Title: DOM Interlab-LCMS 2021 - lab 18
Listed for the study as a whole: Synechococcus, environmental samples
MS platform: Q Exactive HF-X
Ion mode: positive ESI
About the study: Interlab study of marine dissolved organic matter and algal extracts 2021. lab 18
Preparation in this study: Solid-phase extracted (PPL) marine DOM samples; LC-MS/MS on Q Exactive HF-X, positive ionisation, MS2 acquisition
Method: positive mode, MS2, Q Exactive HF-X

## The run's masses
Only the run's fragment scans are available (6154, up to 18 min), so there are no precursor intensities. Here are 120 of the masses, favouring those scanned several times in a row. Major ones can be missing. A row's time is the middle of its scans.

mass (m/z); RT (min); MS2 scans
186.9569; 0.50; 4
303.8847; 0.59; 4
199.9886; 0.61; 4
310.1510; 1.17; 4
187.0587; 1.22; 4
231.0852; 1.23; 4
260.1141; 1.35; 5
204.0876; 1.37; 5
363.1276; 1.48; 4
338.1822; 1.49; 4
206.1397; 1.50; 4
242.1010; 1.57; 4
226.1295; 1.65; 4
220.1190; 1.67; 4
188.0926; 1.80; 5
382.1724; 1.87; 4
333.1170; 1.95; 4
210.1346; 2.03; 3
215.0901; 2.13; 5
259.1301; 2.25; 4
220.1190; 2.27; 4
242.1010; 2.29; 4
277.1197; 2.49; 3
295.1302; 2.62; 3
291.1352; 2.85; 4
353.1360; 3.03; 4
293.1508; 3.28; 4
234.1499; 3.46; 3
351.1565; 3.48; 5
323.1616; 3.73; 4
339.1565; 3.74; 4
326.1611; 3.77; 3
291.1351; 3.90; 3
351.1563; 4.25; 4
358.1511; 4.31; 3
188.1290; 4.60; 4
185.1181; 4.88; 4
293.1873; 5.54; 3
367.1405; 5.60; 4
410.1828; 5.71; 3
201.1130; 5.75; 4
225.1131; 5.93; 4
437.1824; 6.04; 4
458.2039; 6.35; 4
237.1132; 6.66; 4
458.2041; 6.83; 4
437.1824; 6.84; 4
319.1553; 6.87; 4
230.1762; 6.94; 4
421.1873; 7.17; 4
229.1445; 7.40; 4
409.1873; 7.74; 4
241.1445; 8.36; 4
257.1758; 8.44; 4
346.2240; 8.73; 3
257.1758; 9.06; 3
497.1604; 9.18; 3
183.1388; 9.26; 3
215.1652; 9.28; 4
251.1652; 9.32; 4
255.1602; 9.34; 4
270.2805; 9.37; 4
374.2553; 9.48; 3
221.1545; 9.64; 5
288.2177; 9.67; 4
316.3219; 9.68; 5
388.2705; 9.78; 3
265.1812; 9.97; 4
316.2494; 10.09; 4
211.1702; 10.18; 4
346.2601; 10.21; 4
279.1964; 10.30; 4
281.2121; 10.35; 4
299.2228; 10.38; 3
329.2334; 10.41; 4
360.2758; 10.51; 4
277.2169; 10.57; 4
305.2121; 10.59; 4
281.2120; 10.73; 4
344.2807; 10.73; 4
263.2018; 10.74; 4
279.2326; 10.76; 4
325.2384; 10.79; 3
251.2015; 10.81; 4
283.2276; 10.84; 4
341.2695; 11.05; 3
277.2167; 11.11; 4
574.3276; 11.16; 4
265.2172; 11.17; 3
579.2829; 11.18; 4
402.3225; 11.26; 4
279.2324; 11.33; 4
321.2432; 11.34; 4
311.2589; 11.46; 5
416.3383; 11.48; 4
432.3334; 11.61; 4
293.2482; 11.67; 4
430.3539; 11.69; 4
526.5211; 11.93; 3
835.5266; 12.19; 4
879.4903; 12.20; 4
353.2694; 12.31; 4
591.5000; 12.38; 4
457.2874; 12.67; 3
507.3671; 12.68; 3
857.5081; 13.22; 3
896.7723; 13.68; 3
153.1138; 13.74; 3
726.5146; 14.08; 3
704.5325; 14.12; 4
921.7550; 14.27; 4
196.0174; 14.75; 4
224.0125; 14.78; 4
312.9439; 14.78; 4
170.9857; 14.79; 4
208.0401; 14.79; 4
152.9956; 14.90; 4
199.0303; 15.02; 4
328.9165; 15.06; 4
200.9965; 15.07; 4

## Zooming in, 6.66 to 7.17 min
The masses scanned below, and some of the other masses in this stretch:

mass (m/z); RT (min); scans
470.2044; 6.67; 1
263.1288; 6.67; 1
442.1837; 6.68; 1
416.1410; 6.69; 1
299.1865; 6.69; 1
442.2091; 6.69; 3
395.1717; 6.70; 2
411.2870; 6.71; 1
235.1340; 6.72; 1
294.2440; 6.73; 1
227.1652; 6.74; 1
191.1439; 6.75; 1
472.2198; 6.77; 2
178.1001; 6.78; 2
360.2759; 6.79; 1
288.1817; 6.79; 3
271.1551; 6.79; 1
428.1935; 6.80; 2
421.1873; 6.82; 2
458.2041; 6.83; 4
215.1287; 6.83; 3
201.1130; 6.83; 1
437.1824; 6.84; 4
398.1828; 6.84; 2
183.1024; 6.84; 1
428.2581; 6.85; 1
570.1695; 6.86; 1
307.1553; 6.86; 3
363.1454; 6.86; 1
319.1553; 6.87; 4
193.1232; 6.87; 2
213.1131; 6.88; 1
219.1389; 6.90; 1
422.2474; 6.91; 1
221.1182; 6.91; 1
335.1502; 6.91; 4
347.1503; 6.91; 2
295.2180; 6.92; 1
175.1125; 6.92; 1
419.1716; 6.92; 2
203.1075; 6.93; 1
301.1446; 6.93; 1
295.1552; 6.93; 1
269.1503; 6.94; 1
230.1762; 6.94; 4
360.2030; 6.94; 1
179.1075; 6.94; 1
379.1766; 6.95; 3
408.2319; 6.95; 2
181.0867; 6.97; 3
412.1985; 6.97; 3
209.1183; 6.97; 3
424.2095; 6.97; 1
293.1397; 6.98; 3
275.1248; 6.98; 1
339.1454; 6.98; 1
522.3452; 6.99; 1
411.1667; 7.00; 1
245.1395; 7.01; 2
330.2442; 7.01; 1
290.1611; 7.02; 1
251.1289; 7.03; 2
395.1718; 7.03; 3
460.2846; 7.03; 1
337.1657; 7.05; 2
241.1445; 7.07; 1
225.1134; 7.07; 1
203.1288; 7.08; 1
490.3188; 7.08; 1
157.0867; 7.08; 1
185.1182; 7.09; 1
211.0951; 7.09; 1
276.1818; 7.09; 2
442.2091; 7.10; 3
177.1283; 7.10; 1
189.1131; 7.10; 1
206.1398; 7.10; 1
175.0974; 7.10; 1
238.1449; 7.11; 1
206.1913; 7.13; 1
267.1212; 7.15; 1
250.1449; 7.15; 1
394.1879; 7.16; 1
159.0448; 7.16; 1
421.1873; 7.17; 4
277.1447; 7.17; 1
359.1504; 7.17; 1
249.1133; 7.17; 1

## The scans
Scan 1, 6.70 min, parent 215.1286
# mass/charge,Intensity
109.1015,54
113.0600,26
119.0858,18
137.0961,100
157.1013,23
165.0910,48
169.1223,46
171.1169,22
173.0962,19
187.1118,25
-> C11H19O4+; most likely C11H18O4 as [M+H]+. No structure assigned. A better scan would help confirm this. (p = 0.92).
Annotated peaks:
109.1015 C8H13+
113.0600 C6H9O2+
119.0858 C9H11+
137.0961 C9H13O+ (C2H6O3 lost)
165.0910 C10H13O2+
169.1223 C10H17O2+ (CH2O2 lost)

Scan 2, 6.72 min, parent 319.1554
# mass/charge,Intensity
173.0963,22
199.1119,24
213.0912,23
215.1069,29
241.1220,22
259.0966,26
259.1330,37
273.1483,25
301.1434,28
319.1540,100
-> Ion formula C18H23O5+; adduct and structure open. (p = 0.99).
Annotated peaks:
173.0963 C12H13O+
199.1119 C14H15O+
213.0912 C14H13O2+
215.1069 C14H15O2+
241.1220 C16H17O2+ (C2H6O3 lost)
259.0966 C15H15O4+ (C3H8O lost)
259.1330 C16H19O3+ (C2H4O2 lost)
273.1483 C17H21O3+ (CH2O2 lost)
301.1434 C18H21O4+ (H2O lost)
319.1540 C18H23O5+ (precursor)

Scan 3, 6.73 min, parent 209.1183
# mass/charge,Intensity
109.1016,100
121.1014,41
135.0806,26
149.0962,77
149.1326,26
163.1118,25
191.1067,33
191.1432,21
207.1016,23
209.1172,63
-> Ion formula C12H17O3+; adduct and structure open. (p = 1.00).
Annotated peaks:
109.1016 C8H13+
135.0806 C9H11O+ (C3H6O2 lost)
149.0962 C10H13O+ (C2H4O2 lost)
163.1118 C11H15O+ (CH2O2 lost)
191.1067 C12H15O2+ (H2O lost)
209.1172 C12H17O3+ (precursor)

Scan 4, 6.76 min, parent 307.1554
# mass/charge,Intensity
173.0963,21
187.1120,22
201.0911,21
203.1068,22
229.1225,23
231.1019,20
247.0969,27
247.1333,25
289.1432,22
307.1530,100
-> Ion formula C17H23O5+; adduct and structure open. (p = 1.00).
Annotated peaks:
173.0963 C12H13O+
187.1120 C13H15O+
201.0911 C13H13O2+
203.1068 C13H15O2+
229.1225 C15H17O2+ (C2H6O3 lost)
231.1019 C14H15O3+ (C3H8O2 lost)
247.0969 C14H15O4+ (C3H8O lost)
247.1333 C15H19O3+ (C2H4O2 lost)
289.1432 C17H21O4+ (H2O lost)
307.1530 C17H23O5+ (precursor)

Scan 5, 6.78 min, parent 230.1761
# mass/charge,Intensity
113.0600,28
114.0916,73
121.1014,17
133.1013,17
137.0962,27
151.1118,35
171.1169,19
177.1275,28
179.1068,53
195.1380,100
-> Ion formula C12H24NO3+; adduct and structure open. (p = 1.00).
Annotated peaks:
113.0600 C6H9O2+
133.1013 C10H13+
137.0962 C9H13O+
151.1118 C10H15O+
177.1275 C12H17O+ (2 H2O + NH3 lost)
195.1380 C12H19O2+ (H2O + NH3 lost)

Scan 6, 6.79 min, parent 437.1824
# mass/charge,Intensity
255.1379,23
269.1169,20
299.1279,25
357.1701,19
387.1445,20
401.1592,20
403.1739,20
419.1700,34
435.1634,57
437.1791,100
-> Ion formula probably C22H29O9+. (p = 0.86).
Chance of each structure for C22H28O9 [M+H]+:
holocanthone, CC(=O)OC1C(=O)OC2CC3C(C)=CC(=O)C(O)C3(C)C3C4(O)OCC23C1C(C)C4O, p=32%
COC(=O)CC(C(=O)OC)C1(C)CCC2C(=O)OC(c3ccoc3)CC2C1C(=O)OC, p=7%
COC(=O)C(CC(=O)O)C1(C)CCC2C(=O)OC(c3ccoc3)CC2(C)C1C(=O)OC, p=7%
other, p=54%
Annotated peaks:
255.1379 C17H19O2+
269.1169 C17H17O3+
299.1279 C18H19O4+
357.1701 C21H25O5+ (CH4O4 lost)
387.1445 C21H23O7+
401.1592 C22H25O7+ (2 H2O lost)
419.1700 C22H27O8+ (H2O lost)
437.1791 C22H29O9+ (precursor)

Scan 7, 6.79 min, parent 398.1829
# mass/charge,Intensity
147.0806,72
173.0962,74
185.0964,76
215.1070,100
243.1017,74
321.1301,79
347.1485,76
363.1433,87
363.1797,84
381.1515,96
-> Ion formula probably C19H28NO8+. (p = 0.59).
Annotated peaks:
147.0806 C10H11O+
173.0962 C12H13O+
185.0964 C13H13O+
215.1070 C14H15O2+
363.1433 C19H23O7+ (H2O + NH3 lost)

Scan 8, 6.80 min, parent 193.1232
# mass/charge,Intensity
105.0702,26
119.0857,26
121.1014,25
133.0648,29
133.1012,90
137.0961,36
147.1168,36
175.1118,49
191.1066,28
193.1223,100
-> Ion formula C12H17O2+; adduct and structure open. (p = 0.99).
Annotated peaks:
105.0702 C8H9+ (C4H8O2 lost)
119.0857 C9H11+ (C3H6O2 lost)
133.0648 C9H9O+ (C3H8O lost)
133.1012 C10H13+ (C2H4O2 lost)
137.0961 C9H13O+ (C3H4O lost)
147.1168 C11H15+ (CH2O2 lost)
175.1118 C12H15O+ (H2O lost)
193.1223 C12H17O2+ (precursor)

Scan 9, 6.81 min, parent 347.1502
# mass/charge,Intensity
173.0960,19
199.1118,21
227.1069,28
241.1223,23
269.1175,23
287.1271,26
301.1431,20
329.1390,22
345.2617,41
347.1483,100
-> C19H23O6+; most likely C19H22O6 as [M+H]+. No structure assigned. (p = 0.74).
Annotated peaks:
173.0960 C12H13O+
199.1118 C14H15O+
227.1069 C15H15O2+
241.1223 C16H17O2+
269.1175 C17H17O3+ (C2H6O3 lost)
287.1271 C17H19O4+ (C2H4O2 lost)
301.1431 C18H21O4+ (CH2O2 lost)
329.1390 C19H21O5+ (H2O lost)
347.1483 C19H23O6+ (precursor)

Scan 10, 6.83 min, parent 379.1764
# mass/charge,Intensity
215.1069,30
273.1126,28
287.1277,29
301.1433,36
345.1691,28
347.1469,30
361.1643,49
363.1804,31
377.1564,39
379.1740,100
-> Ion formula C20H27O7+; adduct and structure open. (p = 1.00).
Annotated peaks:
215.1069 C14H15O2+
273.1126 C16H17O4+
287.1277 C17H19O4+ (C3H8O3 lost)
301.1433 C18H21O4+ (C2H6O3 lost)
361.1643 C20H25O6+ (H2O lost)
379.1740 C20H27O7+ (precursor)

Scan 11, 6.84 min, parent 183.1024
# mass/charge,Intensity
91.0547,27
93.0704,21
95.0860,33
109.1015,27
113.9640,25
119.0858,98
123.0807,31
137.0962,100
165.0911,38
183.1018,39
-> Ion formula C10H15O3+; adduct and structure open. A better scan would help confirm this. (p = 0.97).
Annotated peaks:
91.0547 C7H7+ (C3H8O3 lost)
93.0704 C7H9+ (C3H6O3 lost)
95.0860 C7H11+ (C3H4O3 lost)
109.1015 C8H13+ (C2H2O3 lost)
119.0858 C9H11+ (CH2O2 + H2O lost)
123.0807 C8H11O+ (C2H4O2 lost)
137.0962 C9H13O+ (CH2O2 lost)
165.0911 C10H13O2+ (H2O lost)
183.1018 C10H15O3+ (precursor)

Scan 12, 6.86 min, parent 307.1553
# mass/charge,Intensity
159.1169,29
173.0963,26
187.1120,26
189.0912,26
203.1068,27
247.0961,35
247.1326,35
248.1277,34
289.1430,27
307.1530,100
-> C17H23O5+; most likely C17H22O5 as [M+H]+. No structure assigned. (p = 0.91).
Annotated peaks:
159.1169 C12H15+
173.0963 C12H13O+
187.1120 C13H15O+
189.0912 C12H13O2+
203.1068 C13H15O2+
247.0961 C14H15O4+ (C3H8O lost)
247.1326 C15H19O3+ (C2H4O2 lost)
289.1430 C17H21O4+ (H2O lost)
307.1530 C17H23O5+ (precursor)

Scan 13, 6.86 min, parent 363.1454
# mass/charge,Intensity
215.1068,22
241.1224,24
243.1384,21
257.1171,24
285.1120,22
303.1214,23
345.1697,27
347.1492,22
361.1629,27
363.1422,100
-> C19H23O7+; most likely C19H22O7 as [M+H]+. No structure assigned. (p = 0.83).
Annotated peaks:
215.1068 C14H15O2+
241.1224 C16H17O2+
243.1384 C16H19O2+
257.1171 C16H17O3+
285.1120 C17H17O4+ (C2H6O3 lost)
363.1422 C19H23O7+ (precursor)

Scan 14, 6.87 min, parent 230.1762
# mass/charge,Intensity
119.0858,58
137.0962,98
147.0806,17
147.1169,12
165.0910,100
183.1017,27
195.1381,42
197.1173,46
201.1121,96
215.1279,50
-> C12H24NO3+; most likely C12H20O3 as [M+NH4]+. No structure assigned. Some main peaks are unassigned, so the spectrum may be mixed.

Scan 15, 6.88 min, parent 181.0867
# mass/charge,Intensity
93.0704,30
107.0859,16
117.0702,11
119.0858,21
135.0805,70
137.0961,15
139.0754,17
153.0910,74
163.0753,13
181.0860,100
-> Ion formula C10H13O3+; adduct and structure open. (p = 1.00).
Annotated peaks:
93.0704 C7H9+ (C3H4O3 lost)
107.0859 C8H11+ (C2H2O3 lost)
117.0702 C9H9+ (CH2O2 + H2O lost)
119.0858 C9H11+ (CH2O3 lost)
135.0805 C9H11O+ (CH2O2 lost)
137.0961 C9H13O+ (CO2 lost)
139.0754 C8H11O2+ (C2H2O lost)
153.0910 C9H13O2+ (CO lost)
163.0753 C10H11O2+ (H2O lost)
181.0860 C10H13O3+ (precursor)

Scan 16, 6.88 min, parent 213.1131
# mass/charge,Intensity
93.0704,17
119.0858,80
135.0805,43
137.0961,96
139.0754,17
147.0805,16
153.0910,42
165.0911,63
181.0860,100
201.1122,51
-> Ion formula C11H17O4+; adduct and structure open. (p = 1.00).
Annotated peaks:
93.0704 C7H9+
119.0858 C9H11+ (C2H6O4 lost)
135.0805 C9H11O+ (C2H6O3 lost)
137.0961 C9H13O+ (C2H4O3 lost)
139.0754 C8H11O2+ (C3H6O2 lost)
147.0805 C10H11O+
153.0910 C9H13O2+ (C2H4O2 lost)
165.0911 C10H13O2+ (CH4O2 lost)
181.0860 C10H13O3+ (CH4O lost)

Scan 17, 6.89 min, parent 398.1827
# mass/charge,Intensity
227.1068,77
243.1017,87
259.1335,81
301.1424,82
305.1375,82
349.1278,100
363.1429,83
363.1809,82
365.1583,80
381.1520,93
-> Ion formula probably C19H28NO8+. (p = 0.67).
Chance of each structure for C19H24O8 [M+NH4]+:
8-Oxodiacetoxyscirpenol, CC(=O)OCC12CC(=O)C(C)=CC1OC1C(O)C(OC(C)=O)C2(C)C12CO2, p=6%
3,15-Diacetyldeoxynivalenol, CC(=O)OCC12C(C=C(C)C(=O)C1O)OC1C(OC(C)=O)CC2(C)C12CO2, p=4%
CC(=O)OCC12CCC3(C)OC3C1OC1C(=O)C(OC(C)=O)C2(C)C12CO2, p=4%
CC(=O)OCC12C(C=C(C)C(=O)C1OC(C)=O)OC1C(O)CC2(C)C12CO2, p=4%
other, p=82%
Annotated peaks:
259.1335 C16H19O3+
301.1424 C18H21O4+
305.1375 C17H21O5+ (C2H7NO3 lost)
349.1278 C18H21O7+
363.1429 C19H23O7+ (H2O + NH3 lost)

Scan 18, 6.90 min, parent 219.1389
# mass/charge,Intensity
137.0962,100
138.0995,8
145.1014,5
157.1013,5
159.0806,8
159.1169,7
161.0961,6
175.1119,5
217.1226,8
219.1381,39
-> Ion formula C14H19O2+; adduct and structure open. (p = 1.00).
Annotated peaks:
137.0962 C9H13O+ (C5H6O lost)
145.1014 C11H13+ (C3H6O2 lost)
157.1013 C12H13+ (C2H6O2 lost)
159.0806 C11H11O+ (C3H8O lost)
159.1169 C12H15+ (C2H4O2 lost)
161.0961 C11H13O+ (C3H6O lost)
175.1119 C12H15O+ (C2H4O lost)
219.1381 C14H19O2+ (precursor)

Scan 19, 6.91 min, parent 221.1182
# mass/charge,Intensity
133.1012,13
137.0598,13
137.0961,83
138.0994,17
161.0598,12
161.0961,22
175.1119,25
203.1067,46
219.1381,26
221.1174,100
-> Ion formula C13H17O3+; adduct and structure open. (p = 1.00).
Annotated peaks:
133.1012 C10H13+ (C3H4O3 lost)
137.0598 C8H9O2+ (C5H8O lost)
137.0961 C9H13O+ (C4H4O2 lost)
161.0598 C10H9O2+ (C3H8O lost)
161.0961 C11H13O+ (C2H4O2 lost)
175.1119 C12H15O+ (CH2O2 lost)
203.1067 C13H15O2+ (H2O lost)
221.1174 C13H17O3+ (precursor)

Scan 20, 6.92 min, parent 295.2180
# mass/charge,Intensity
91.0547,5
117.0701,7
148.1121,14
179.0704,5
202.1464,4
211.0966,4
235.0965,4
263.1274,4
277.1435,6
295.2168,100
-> Ion formula C20H27N2+; adduct and structure open.

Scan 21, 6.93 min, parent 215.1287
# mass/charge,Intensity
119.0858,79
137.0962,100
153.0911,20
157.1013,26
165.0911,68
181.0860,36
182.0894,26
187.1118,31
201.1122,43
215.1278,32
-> C11H19O4+; most likely C11H18O4 as [M+H]+. No structure assigned. (p = 0.93).
Annotated peaks:
119.0858 C9H11+
137.0962 C9H13O+ (C2H6O3 lost)
153.0911 C9H13O2+ (C2H6O2 lost)
165.0911 C10H13O2+
181.0860 C10H13O3+
201.1122 C10H17O4+ (CH2 lost)
215.1278 C11H19O4+ (precursor)

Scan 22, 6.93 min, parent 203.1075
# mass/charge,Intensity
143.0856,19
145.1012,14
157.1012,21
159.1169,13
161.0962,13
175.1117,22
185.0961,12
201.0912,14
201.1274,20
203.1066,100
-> Ion formula C13H15O2+; adduct and structure open. (p = 1.00).
Annotated peaks:
143.0856 C11H11+ (C2H4O2 lost)
145.1012 C11H13+ (C2H2O2 lost)
157.1012 C12H13+ (CH2O2 lost)
159.1169 C12H15+ (CO2 lost)
161.0962 C11H13O+ (C2H2O lost)
175.1117 C12H15O+ (CO lost)
185.0961 C13H13O+ (H2O lost)
203.1066 C13H15O2+ (precursor)

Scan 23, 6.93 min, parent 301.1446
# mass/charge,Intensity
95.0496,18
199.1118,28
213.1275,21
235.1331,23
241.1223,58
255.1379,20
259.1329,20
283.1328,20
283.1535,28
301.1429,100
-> Ion formula C18H21O4+; adduct and structure open. (p = 0.99).
Annotated peaks:
95.0496 C6H7O+
199.1118 C14H15O+
213.1275 C15H17O+ (C3H4O3 lost)
235.1331 C14H19O3+ (C4H2O lost)
241.1223 C16H17O2+ (C2H4O2 lost)
255.1379 C17H19O2+ (CH2O2 lost)
259.1329 C16H19O3+ (C2H2O lost)
283.1328 C18H19O3+ (H2O lost)
301.1429 C18H21O4+ (precursor)

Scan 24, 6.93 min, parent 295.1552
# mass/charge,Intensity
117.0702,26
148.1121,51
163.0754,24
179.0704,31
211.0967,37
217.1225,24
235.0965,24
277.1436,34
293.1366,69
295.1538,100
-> C16H23O5+; most likely C16H22O5 as [M+H]+. No structure assigned. (p = 0.83).
Annotated peaks:
117.0702 C9H9+
163.0754 C10H11O2+
179.0704 C10H11O3+
211.0967 C11H15O4+ (C5H8O lost)
217.1225 C14H17O2+ (C2H6O3 lost)
235.0965 C13H15O4+ (C3H8O lost)
277.1436 C16H21O4+ (H2O lost)
295.1538 C16H23O5+ (precursor)

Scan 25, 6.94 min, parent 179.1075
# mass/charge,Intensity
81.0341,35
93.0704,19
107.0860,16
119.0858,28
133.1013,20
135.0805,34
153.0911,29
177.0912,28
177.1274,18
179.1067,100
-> Ion formula C11H15O2+; adduct and structure open. (p = 1.00).
Annotated peaks:
81.0341 C5H5O+ (C6H10O lost)
93.0704 C7H9+ (C4H6O2 lost)
107.0860 C8H11+ (C3H4O2 lost)
119.0858 C9H11+ (C2H4O2 lost)
133.1013 C10H13+ (CH2O2 lost)
135.0805 C9H11O+ (C2H4O lost)
153.0911 C9H13O2+ (C2H2 lost)
179.1067 C11H15O2+ (precursor)

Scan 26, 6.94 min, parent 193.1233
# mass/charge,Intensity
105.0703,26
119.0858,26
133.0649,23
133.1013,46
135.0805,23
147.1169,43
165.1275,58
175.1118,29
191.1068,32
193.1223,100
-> Ion formula C12H17O2+; adduct and structure open. (p = 1.00).
Annotated peaks:
105.0703 C8H9+ (C4H8O2 lost)
119.0858 C9H11+ (C3H6O2 lost)
133.0649 C9H9O+ (C3H8O lost)
133.1013 C10H13+ (C2H4O2 lost)
135.0805 C9H11O+ (C3H6O lost)
147.1169 C11H15+ (CH2O2 lost)
165.1275 C11H17O+ (CO lost)
175.1118 C12H15O+ (H2O lost)
193.1223 C12H17O2+ (precursor)

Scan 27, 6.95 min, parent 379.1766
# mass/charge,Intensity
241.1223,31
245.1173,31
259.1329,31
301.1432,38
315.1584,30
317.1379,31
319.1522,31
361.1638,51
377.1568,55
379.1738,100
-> C20H27O7+; most likely C20H26O7 as [M+H]+. No structure assigned. (p = 0.92).
Annotated peaks:
241.1223 C16H17O2+
245.1173 C15H17O3+
259.1329 C16H19O3+
301.1432 C18H21O4+ (C2H6O3 lost)
315.1584 C19H23O4+ (CH2O2 + H2O lost)
317.1379 C18H21O5+ (C2H6O2 lost)
361.1638 C20H25O6+ (H2O lost)
379.1738 C20H27O7+ (precursor)

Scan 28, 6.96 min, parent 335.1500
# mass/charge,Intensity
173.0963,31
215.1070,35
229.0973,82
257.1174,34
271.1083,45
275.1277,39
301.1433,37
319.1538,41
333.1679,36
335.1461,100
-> Precursor loses C2H4O2 to 275.1277, C6H10O5 to 173.0963.

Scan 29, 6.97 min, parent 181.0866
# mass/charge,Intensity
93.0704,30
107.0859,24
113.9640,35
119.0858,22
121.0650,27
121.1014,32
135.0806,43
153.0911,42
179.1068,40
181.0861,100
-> C10H13O3+; most likely C10H12O3 as [M+H]+. No structure assigned. (p = 0.93).
Chance of each structure for C10H12O3 [M+H]+:
Coniferyl alcohol, COc1cc(C=CCO)ccc1O, p=8%
Anisyl acetate, COc1ccc(COC(C)=O)cc1, p=4%
other, p=88%
Annotated peaks:
93.0704 C7H9+ (C3H4O3 lost)
107.0859 C8H11+ (C2H2O3 lost)
119.0858 C9H11+ (CH2O3 lost)
121.0650 C8H9O+ (C2H4O2 lost)
135.0806 C9H11O+ (CH2O2 lost)
153.0911 C9H13O2+ (CO lost)
181.0861 C10H13O3+ (precursor)

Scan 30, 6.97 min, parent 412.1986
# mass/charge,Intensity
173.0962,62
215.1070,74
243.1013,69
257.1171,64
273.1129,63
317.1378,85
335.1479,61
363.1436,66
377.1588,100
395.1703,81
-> Ion formula probably C20H30NO8+. (p = 0.57).
Chance of each structure for C20H26O8 [M+NH4]+:
COC(=O)C(C)C1OC(=O)C=C2C1C(O)C1OC(=O)C3(C)CCC(O)C2(C)C13, p=13%
other, p=87%
Annotated peaks:
173.0962 C12H13O+
215.1070 C14H15O2+
317.1378 C18H21O5+
335.1479 C18H23O6+ (C2H7NO2 lost)
363.1436 C19H23O7+
377.1588 C20H25O7+ (H2O + NH3 lost)
395.1703 C20H27O8+ (NH3 lost)

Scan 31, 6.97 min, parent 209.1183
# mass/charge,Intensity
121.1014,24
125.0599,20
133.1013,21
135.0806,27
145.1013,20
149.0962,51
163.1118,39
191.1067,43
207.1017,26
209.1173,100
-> Ion formula C12H17O3+; adduct and structure open. (p = 1.00).
Annotated peaks:
125.0599 C7H9O2+ (C5H8O lost)
133.1013 C10H13+ (C2H4O3 lost)
135.0806 C9H11O+ (C3H6O2 lost)
145.1013 C11H13+ (CH2O2 + H2O lost)
149.0962 C10H13O+ (C2H4O2 lost)
163.1118 C11H15O+ (CH2O2 lost)
191.1067 C12H15O2+ (H2O lost)
209.1173 C12H17O3+ (precursor)

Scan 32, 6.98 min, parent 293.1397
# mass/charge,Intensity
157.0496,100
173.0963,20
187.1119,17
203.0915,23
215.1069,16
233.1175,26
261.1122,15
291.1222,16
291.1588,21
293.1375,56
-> Ion formula C16H21O5+; adduct and structure open. (p = 0.99).
Annotated peaks:
157.0496 C7H9O4+
173.0963 C12H13O+
187.1119 C13H15O+
203.0915 C9H15O5+ (C7H6 lost)
215.1069 C14H15O2+ (C2H6O3 lost)
233.1175 C14H17O3+ (C2H4O2 lost)
261.1122 C15H17O4+ (CH4O lost)
293.1375 C16H21O5+ (precursor)

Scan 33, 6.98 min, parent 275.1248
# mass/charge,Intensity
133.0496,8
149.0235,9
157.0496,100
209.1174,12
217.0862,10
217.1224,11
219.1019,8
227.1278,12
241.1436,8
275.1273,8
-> Unknown.

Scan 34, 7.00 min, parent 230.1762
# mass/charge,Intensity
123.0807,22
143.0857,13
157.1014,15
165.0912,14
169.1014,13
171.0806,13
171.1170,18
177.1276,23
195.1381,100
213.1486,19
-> C12H24NO3+; most likely C12H20O3 as [M+NH4]+. No structure assigned.

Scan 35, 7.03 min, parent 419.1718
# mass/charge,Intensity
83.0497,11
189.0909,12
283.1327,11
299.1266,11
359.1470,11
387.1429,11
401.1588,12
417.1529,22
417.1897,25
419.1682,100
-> Ion formula C22H27O8+; adduct and structure open. (p = 0.95).
Annotated peaks:
83.0497 C5H7O+
189.0909 C12H13O2+
283.1327 C18H19O3+
387.1429 C21H23O7+ (CH4O lost)
401.1588 C22H25O7+ (H2O lost)
419.1682 C22H27O8+ (precursor)

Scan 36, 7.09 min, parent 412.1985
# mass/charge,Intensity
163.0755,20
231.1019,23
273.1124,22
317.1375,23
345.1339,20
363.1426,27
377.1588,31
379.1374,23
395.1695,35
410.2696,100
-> Ion formula C20H30NO8+; adduct and structure open. This ion alone may not settle the call. (p = 0.91).
Annotated peaks:
163.0755 C10H11O2+
231.1019 C14H15O3+
317.1375 C18H21O5+
345.1339 C19H21O6+
363.1426 C19H23O7+
377.1588 C20H25O7+ (H2O + NH3 lost)
395.1695 C20H27O8+ (NH3 lost)

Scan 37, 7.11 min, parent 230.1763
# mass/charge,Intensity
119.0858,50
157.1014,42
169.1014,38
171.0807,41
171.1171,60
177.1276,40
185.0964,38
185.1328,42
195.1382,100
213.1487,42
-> C12H24NO3+; most likely C12H20O3 as [M+NH4]+. No structure assigned.

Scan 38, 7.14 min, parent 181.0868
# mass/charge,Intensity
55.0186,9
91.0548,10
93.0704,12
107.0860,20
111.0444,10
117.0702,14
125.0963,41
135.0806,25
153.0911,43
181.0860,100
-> Ion formula C10H13O3+; adduct and structure open. (p = 1.00).
Annotated peaks:
55.0186 C3H3O+
91.0548 C7H7+ (C3H6O3 lost)
93.0704 C7H9+ (C3H4O3 lost)
107.0860 C8H11+ (C2H2O3 lost)
111.0444 C6H7O2+ (C4H6O lost)
117.0702 C9H9+ (CH2O2 + H2O lost)
125.0963 C8H13O+ (C2O2 lost)
135.0806 C9H11O+ (CH2O2 lost)
153.0911 C9H13O2+ (CO lost)
181.0860 C10H13O3+ (precursor)

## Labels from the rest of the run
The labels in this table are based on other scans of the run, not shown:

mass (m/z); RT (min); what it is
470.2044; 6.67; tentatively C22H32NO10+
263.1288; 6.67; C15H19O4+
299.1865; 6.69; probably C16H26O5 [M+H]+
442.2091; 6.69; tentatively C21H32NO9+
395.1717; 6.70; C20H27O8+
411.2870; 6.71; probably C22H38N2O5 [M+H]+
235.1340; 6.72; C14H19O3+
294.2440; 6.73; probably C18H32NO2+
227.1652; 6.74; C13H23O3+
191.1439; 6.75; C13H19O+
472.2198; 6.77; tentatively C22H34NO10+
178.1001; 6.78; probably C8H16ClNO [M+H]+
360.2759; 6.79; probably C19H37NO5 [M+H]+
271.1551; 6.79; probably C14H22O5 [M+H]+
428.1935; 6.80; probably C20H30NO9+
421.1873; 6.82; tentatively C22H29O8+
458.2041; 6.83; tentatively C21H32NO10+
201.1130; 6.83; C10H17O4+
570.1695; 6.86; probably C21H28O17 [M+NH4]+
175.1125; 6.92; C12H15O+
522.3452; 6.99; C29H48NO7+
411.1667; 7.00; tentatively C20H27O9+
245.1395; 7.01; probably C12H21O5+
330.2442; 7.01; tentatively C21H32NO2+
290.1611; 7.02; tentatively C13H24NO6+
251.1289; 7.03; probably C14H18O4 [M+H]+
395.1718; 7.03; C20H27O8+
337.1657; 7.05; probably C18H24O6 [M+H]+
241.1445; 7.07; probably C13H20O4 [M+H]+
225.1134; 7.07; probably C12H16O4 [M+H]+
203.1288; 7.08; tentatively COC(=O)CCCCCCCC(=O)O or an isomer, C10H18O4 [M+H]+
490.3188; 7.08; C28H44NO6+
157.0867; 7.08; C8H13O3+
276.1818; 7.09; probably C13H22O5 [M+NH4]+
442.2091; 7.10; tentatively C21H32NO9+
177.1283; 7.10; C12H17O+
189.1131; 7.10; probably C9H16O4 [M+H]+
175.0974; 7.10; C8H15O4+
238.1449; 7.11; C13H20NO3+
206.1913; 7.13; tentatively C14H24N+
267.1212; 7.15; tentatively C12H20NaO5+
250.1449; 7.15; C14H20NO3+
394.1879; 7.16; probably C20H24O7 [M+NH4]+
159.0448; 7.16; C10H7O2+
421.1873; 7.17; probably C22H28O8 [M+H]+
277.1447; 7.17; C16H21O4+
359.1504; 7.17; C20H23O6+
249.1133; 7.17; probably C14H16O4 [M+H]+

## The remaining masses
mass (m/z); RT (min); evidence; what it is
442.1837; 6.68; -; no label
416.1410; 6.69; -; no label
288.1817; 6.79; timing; probably [M+NH4]+ of the molecule that gives 271.1551 (C14H22O5)
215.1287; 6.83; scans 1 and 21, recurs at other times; probably C11H18O4 [M+H]+ (perhaps background, or a peak's tail)
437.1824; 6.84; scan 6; tentatively C22H29O9+
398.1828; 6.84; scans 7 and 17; tentatively C19H28NO8+
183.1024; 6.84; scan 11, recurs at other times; probably C10H15O3+ (perhaps background, or a peak's tail)
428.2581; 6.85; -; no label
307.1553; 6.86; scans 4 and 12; probably C17H22O5 [M+H]+
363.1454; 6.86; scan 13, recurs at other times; probably C19H22O7 [M+H]+ (perhaps background, or a peak's tail)
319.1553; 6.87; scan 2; C18H23O5+
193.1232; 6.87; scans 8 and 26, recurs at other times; C12H17O2+ (perhaps background, or a peak's tail)
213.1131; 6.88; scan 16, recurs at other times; C11H17O4+ (perhaps background, or a peak's tail)
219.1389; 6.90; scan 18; C14H19O2+
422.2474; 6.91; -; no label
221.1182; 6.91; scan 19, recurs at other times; C13H17O3+ (perhaps background, or a peak's tail)
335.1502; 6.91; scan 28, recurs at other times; no label (perhaps background, or a peak's tail)
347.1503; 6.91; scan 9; probably C19H22O6 [M+H]+
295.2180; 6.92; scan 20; probably C20H27N2+
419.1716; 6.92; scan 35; C22H27O8+
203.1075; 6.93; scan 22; C13H15O2+
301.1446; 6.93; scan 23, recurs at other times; C18H21O4+ (perhaps background, or a peak's tail)
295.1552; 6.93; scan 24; probably C16H22O5 [M+H]+
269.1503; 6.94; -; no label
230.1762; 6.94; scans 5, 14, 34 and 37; probably C12H20O3 [M+NH4]+ (the spectrum may be mixed)
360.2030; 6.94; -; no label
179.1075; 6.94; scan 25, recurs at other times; C11H15O2+ (perhaps background, or a peak's tail)
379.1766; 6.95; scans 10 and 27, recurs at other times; probably C20H26O7 [M+H]+ (perhaps background, or a peak's tail)
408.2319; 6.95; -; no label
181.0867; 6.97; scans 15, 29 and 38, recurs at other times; probably C10H12O3 [M+H]+ (perhaps background, or a peak's tail)
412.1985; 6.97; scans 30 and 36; tentatively C20H30NO8+
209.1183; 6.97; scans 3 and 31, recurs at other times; C12H17O3+ (perhaps background, or a peak's tail)
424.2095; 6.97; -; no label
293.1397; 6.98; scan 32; C16H21O5+
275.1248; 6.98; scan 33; no label
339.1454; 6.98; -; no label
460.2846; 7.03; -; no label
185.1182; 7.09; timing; probably [M+H-H2O]+ of the molecule that gives 203.1288 (tentatively COC(=O)CCCCCCCC(=O)O or an isomer)
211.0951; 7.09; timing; probably [M+Na]+ of the molecule that gives 189.1131 (C9H16O4)
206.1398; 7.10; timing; probably [M+NH4]+ of the molecule that gives 189.1131 (C9H16O4)

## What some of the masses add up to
- At 6.79 min, 2 masses probably come from one molecule, C14H22O5: 271.1551 [M+H]+ and 288.1817 [M+NH4]+.
- At 7.08 min, 2 masses probably come from one molecule, tentatively COC(=O)CCCCCCCC(=O)O or an isomer (C10H18O4): 203.1288 [M+H]+ and 185.1182 [M+H-H2O]+.
- At 7.10 min, 3 masses probably come from one molecule, C9H16O4: 189.1131 [M+H]+, 211.0951 [M+Na]+ and 206.1398 [M+NH4]+.